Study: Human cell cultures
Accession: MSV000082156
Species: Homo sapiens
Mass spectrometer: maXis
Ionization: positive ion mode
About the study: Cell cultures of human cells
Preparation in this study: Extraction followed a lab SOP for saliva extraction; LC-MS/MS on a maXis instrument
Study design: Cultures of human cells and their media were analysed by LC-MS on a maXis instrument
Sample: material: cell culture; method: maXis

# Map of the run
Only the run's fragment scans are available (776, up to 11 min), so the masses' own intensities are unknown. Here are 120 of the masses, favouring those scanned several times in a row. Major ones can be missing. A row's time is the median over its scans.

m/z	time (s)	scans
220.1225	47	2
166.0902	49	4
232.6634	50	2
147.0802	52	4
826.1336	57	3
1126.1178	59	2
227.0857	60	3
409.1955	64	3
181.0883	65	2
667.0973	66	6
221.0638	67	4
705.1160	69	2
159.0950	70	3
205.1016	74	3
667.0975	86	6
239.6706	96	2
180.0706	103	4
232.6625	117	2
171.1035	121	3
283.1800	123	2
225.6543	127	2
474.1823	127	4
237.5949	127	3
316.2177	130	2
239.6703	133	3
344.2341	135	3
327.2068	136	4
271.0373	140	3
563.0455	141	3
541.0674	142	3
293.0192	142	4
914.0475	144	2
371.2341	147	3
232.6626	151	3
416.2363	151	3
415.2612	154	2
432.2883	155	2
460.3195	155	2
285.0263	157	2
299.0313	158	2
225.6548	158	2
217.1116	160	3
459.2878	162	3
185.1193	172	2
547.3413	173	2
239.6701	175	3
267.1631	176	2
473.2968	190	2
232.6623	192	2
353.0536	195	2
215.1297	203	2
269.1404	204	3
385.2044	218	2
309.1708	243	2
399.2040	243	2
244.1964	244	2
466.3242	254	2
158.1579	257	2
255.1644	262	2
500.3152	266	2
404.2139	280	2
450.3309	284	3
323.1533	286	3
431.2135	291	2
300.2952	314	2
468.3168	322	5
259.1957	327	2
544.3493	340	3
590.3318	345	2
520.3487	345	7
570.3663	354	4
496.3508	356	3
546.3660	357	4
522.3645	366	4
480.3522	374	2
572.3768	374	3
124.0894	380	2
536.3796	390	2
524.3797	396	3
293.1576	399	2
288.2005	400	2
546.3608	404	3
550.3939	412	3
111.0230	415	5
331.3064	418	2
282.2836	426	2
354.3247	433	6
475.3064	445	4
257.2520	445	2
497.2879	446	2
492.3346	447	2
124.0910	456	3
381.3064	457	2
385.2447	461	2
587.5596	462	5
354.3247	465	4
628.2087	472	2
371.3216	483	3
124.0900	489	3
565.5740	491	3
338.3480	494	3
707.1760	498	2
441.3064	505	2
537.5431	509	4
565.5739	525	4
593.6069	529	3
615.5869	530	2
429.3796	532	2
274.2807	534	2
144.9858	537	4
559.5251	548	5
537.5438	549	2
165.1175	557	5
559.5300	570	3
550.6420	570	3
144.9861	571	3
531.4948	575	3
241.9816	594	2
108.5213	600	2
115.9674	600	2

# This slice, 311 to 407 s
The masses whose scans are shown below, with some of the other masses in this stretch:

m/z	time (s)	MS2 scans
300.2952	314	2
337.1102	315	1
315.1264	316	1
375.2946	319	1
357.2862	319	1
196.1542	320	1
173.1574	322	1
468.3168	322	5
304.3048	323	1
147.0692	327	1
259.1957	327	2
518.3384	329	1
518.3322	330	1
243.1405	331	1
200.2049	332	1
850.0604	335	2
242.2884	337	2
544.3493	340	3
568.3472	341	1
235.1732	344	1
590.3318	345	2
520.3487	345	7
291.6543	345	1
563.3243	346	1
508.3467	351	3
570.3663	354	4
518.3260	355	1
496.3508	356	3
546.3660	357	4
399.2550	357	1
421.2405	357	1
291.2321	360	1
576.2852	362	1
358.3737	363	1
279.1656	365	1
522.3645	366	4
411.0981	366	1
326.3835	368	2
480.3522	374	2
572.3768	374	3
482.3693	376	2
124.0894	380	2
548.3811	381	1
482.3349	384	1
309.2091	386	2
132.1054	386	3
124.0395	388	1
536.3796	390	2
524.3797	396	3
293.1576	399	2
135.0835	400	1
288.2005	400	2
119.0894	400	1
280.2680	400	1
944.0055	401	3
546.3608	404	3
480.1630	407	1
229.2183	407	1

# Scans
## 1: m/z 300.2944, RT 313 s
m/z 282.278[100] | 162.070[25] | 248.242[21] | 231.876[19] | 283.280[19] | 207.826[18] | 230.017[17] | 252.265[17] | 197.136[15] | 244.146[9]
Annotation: A weak lead: SPB 18:1;O2, C18H37NO2, [M+H]+. Some main peaks are unassigned, so the spectrum may be mixed.

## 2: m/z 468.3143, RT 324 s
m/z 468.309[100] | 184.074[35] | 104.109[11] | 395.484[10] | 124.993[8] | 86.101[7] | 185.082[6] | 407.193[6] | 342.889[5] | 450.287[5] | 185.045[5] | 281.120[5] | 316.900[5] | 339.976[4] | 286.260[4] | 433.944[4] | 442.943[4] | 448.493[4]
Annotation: The ion is C22H47NO7P+.

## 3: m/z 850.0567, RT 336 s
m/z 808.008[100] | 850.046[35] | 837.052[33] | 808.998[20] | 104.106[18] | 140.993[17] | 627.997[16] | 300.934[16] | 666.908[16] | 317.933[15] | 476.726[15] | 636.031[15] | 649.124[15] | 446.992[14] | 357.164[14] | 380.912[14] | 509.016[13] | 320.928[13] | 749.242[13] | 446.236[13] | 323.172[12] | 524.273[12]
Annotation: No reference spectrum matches. Formula: undetermined. Precursor loses C3H6 to 808.008. By mass alone: 104.106 C5H14NO+.

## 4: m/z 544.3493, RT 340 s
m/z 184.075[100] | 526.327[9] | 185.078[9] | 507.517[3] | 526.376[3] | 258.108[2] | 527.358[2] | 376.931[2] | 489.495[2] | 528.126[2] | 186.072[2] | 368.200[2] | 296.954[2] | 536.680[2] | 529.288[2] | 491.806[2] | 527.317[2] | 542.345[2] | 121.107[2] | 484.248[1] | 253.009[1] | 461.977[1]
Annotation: Probably LPC 20:4, C28H50NO7P, as [M+H]+. This scan alone may not settle the call.

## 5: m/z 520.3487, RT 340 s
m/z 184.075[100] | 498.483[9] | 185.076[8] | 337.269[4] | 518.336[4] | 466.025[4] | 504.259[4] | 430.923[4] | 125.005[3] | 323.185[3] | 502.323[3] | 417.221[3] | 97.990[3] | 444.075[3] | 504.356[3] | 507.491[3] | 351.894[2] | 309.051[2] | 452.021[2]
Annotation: Ion C26H51NO7P+, likely [M+H]+ of C26H50NO7P; structure open. Class: Glycerophospholipids. This scan alone may not settle the call.

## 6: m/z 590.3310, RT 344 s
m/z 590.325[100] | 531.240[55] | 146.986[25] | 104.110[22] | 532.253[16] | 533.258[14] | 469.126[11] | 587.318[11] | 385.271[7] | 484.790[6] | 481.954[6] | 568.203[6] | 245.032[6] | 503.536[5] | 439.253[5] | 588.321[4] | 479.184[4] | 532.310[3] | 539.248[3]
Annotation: Tentative composition C30H50NNaO7P+. Another ion of the same compound would help confirm this.

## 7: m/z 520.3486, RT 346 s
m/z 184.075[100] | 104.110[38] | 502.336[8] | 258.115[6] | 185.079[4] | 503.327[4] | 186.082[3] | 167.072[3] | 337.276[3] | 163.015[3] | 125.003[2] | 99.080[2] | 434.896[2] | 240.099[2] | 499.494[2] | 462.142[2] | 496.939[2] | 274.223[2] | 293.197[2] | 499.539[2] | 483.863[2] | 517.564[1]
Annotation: Assigned product ions: 502.336 C26H49NO6P+, 258.115 C15H16NO3+. Ion C26H51NO7P+, likely [M+H]+ of C26H50NO7P; structure open. Class: Glycerophospholipids.

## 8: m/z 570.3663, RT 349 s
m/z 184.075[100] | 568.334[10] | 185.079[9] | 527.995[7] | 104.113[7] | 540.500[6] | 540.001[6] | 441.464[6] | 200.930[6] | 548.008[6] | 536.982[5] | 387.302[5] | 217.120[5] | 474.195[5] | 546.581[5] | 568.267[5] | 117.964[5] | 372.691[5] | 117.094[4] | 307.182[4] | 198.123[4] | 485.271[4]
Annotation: Ion C30H53NO7P+, likely [M+H]+ of C30H52NO7P; structure open. Class: Glycerophospholipids. This scan alone may not settle the call.

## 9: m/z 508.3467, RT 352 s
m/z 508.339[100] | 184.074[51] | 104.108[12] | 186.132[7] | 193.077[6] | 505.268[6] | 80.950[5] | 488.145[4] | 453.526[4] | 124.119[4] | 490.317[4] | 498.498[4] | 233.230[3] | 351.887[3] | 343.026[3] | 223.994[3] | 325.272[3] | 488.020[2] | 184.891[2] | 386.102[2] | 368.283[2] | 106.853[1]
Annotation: Fragments: 325.272 C20H37O3+, 233.230 C17H29+, 184.074 C5H15NO4P+, 104.108 C5H14NO+. Probably LPC 17:1, C25H50NO7P, as [M+H]+.

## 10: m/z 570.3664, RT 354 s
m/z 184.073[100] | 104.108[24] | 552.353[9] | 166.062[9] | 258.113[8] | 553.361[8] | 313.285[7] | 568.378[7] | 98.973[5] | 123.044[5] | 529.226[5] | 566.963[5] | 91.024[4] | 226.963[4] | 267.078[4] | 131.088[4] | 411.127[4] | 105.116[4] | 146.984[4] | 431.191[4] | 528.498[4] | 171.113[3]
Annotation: Ion C30H53NO7P+, likely [M+H]+ of C30H52NO7P; structure open. Class: Glycerophospholipids. This scan alone may not settle the call.

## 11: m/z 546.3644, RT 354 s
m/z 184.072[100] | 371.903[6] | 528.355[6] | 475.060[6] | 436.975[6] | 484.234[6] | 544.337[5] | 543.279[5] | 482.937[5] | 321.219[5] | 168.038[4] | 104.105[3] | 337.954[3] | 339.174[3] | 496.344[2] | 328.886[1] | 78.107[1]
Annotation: Assigned product ions: 321.219 C16H34O4P+, 184.072 C5H15NO4P+. Tentative composition C28H53NO7P+. Class: Glycerophospholipids.

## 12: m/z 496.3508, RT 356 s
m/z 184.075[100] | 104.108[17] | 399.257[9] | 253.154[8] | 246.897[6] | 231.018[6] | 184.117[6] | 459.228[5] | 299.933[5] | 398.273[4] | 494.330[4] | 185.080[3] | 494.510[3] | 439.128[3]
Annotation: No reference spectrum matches. Ranked ion formulas (unconfirmed): C24H50NO9+ 0.26. By mass alone: 104.108 C5H14NO+.

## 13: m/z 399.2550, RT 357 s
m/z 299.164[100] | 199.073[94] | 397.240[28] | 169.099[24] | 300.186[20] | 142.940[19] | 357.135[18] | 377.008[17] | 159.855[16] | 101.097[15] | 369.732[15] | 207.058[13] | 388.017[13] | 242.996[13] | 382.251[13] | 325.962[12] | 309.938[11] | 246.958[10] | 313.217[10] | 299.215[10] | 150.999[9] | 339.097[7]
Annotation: Fragments: 299.164 C12H28O6P+, 199.073 C6H16O5P+, 169.099 C6H18O3P+, 101.097 C6H13O+. Tentatively Tri(butoxyethyl)phosphate, CCCCOCCOP(=O)(OCCOCCCC)OCCOCCCC or a related isomer (C18H39O7P, [M+H]+). Class: Organic phosphoric acids and derivatives.
Chance of each structure for C18H39O7P [M+H]+:
Tri(butoxyethyl)phosphate, CCCCOCCOP(=O)(OCCOCCCC)OCCOCCCC (0.68)
tris[1-(2-methylpropoxy)ethyl] phosphate, CC(C)COC(C)OP(=O)(OC(C)OCC(C)C)OC(C)OCC(C)C (0.06)
something else (0.26)

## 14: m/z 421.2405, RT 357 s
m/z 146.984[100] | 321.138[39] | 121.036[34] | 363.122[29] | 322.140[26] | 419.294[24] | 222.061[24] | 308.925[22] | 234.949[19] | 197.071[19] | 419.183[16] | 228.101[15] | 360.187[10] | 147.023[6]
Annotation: Tentative composition C18H39NaO7P+. Another ion of the same compound would help confirm this.

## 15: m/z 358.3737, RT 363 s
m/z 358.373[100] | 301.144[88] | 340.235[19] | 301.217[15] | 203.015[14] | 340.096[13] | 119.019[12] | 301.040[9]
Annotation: Tentative composition C22H48NO2+. This scan alone may not settle the call. Some main peaks are unassigned, so the spectrum may be mixed.

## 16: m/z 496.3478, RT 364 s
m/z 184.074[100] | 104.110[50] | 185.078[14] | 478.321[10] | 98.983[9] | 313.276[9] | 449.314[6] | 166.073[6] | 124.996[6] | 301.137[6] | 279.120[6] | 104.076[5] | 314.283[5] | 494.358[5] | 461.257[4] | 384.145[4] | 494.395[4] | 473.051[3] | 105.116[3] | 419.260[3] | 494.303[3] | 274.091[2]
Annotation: The ion is C24H51NO7P+. Class: Glycerophospholipids. This scan alone may not settle the call.

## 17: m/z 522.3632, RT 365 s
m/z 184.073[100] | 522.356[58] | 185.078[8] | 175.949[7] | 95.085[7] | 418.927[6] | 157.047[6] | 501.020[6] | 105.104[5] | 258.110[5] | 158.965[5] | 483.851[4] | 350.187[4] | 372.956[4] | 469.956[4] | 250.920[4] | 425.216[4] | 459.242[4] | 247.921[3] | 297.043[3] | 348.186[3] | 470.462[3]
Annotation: Fragment formulas: 258.110 C8H21NO6P+, 184.073 C5H15NO4P+, 95.085 C7H11+. Tentative composition C26H53NO7P+. Class: Glycerophospholipids.

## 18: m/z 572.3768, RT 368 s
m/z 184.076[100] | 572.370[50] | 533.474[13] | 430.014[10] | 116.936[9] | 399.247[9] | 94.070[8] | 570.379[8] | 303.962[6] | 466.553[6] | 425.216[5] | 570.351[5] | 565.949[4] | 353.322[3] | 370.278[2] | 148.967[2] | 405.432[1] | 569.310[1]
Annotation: Ion C30H55NO7P+, likely [M+H]+ of C30H54NO7P; structure open. This scan alone may not settle the call.

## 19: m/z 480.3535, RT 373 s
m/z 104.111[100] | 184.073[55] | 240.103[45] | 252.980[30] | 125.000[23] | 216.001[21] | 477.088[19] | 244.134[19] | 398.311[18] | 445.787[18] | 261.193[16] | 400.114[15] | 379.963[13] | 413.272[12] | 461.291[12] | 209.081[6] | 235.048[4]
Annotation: Tentative composition C24H51NO6P+. This scan alone may not settle the call.

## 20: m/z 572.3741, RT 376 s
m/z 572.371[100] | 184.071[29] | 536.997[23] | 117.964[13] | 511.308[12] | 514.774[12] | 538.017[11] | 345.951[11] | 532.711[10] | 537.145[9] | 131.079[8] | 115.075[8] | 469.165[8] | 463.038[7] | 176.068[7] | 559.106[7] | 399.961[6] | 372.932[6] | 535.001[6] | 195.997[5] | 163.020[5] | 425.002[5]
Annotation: The ion is C30H55NO7P+. This scan alone may not settle the call.

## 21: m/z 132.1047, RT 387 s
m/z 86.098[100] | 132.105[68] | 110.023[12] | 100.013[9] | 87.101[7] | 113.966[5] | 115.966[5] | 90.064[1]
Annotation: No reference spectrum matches. Formula: undetermined. Precursor loses CH2O2 to 86.098. By mass alone: 86.098 C5H12N+.

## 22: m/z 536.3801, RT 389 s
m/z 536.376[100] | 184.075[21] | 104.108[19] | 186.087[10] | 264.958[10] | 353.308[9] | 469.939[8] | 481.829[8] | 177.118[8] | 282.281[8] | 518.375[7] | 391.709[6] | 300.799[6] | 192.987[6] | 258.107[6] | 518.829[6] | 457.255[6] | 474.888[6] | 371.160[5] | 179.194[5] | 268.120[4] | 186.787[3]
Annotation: Tentative composition C27H55NO7P+. This scan alone may not settle the call.

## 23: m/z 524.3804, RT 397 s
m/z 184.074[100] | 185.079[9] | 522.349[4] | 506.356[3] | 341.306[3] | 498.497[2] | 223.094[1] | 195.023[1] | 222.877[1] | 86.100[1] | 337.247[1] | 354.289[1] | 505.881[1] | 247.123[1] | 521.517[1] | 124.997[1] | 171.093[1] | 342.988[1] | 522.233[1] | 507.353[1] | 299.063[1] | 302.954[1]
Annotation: The ion is C26H55NO7P+. This scan alone may not settle the call.

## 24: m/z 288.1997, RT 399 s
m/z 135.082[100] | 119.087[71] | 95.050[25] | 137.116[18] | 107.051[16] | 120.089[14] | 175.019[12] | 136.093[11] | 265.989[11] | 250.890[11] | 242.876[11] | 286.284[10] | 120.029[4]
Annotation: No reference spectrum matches. Ranked ion formulas (unconfirmed): C18H26NO2+ 0.49; C15H30NO2S+ 0.12.

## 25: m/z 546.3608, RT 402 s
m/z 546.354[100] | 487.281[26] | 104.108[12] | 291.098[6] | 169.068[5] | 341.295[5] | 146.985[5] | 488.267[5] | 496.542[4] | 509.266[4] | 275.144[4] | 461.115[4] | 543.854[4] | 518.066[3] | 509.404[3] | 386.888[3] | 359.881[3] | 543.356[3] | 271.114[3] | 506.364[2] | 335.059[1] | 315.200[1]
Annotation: Fragment formulas: 487.281 C23H45NaO7P+, 104.108 C5H14NO+. A weak lead: LPC 18:0, C26H54NO7P, [M+Na]+.

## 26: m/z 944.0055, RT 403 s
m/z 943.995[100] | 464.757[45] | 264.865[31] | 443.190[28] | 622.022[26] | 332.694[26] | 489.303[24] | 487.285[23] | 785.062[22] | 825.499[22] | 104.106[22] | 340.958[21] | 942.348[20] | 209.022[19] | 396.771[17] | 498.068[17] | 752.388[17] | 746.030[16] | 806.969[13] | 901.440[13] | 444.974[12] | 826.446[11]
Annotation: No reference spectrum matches. Formula: undetermined. By mass alone: 104.106 C5H14NO+.

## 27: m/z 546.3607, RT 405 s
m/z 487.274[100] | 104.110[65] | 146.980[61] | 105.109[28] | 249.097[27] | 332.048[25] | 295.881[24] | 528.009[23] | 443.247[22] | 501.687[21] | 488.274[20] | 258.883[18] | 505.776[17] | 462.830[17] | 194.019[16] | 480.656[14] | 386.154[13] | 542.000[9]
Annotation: Tentative composition C26H54NNaO7P+.

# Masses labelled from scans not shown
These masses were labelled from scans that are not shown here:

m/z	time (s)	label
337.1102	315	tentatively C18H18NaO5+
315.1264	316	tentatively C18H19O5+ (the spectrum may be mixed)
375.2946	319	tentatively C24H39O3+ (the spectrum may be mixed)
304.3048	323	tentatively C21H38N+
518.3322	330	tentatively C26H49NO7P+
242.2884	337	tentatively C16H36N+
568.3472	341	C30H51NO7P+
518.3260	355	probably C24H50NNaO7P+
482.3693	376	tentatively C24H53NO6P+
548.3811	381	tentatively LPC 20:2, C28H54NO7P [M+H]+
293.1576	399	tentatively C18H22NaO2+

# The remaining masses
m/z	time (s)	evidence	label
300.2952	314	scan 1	tentatively SPB 18:1;O2, C18H37NO2 [M+H]+ (the spectrum may be mixed)
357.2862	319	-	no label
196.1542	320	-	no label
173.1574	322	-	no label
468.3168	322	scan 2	probably C22H47NO7P+
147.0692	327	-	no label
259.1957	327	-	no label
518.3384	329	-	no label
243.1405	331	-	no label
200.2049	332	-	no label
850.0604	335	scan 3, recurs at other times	no label (perhaps background, or a peak's tail)
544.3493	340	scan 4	likely LPC 20:4, C28H50NO7P [M+H]+
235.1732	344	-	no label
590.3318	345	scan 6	tentatively C30H50NNaO7P+
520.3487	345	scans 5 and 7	probably C26H50NO7P [M+H]+
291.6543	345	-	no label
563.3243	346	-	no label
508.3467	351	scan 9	likely LPC 17:1, C25H50NO7P [M+H]+
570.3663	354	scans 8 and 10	probably C30H52NO7P [M+H]+
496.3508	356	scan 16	probably C24H51NO7P+
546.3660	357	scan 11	tentatively C28H53NO7P+
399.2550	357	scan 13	tentatively Tri(butoxyethyl)phosphate or an isomer, C18H39O7P [M+H]+, usually a lab contaminant
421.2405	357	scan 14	tentatively C18H39NaO7P+
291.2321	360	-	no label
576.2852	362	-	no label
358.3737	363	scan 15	tentatively C22H48NO2+ (the spectrum may be mixed)
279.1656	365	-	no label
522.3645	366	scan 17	tentatively C26H53NO7P+
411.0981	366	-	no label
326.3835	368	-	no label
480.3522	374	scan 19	tentatively C24H51NO6P+
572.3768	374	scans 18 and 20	probably C30H54NO7P [M+H]+
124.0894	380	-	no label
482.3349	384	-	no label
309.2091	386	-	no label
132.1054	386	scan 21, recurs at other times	no label (perhaps background, or a peak's tail)
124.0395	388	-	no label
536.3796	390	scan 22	tentatively C27H55NO7P+
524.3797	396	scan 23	probably C26H55NO7P+
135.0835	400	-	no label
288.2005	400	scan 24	no label
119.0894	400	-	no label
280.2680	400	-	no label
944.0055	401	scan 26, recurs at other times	no label (perhaps background, or a peak's tail)
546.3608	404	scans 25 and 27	tentatively LPC 18:0, C26H54NO7P [M+Na]+
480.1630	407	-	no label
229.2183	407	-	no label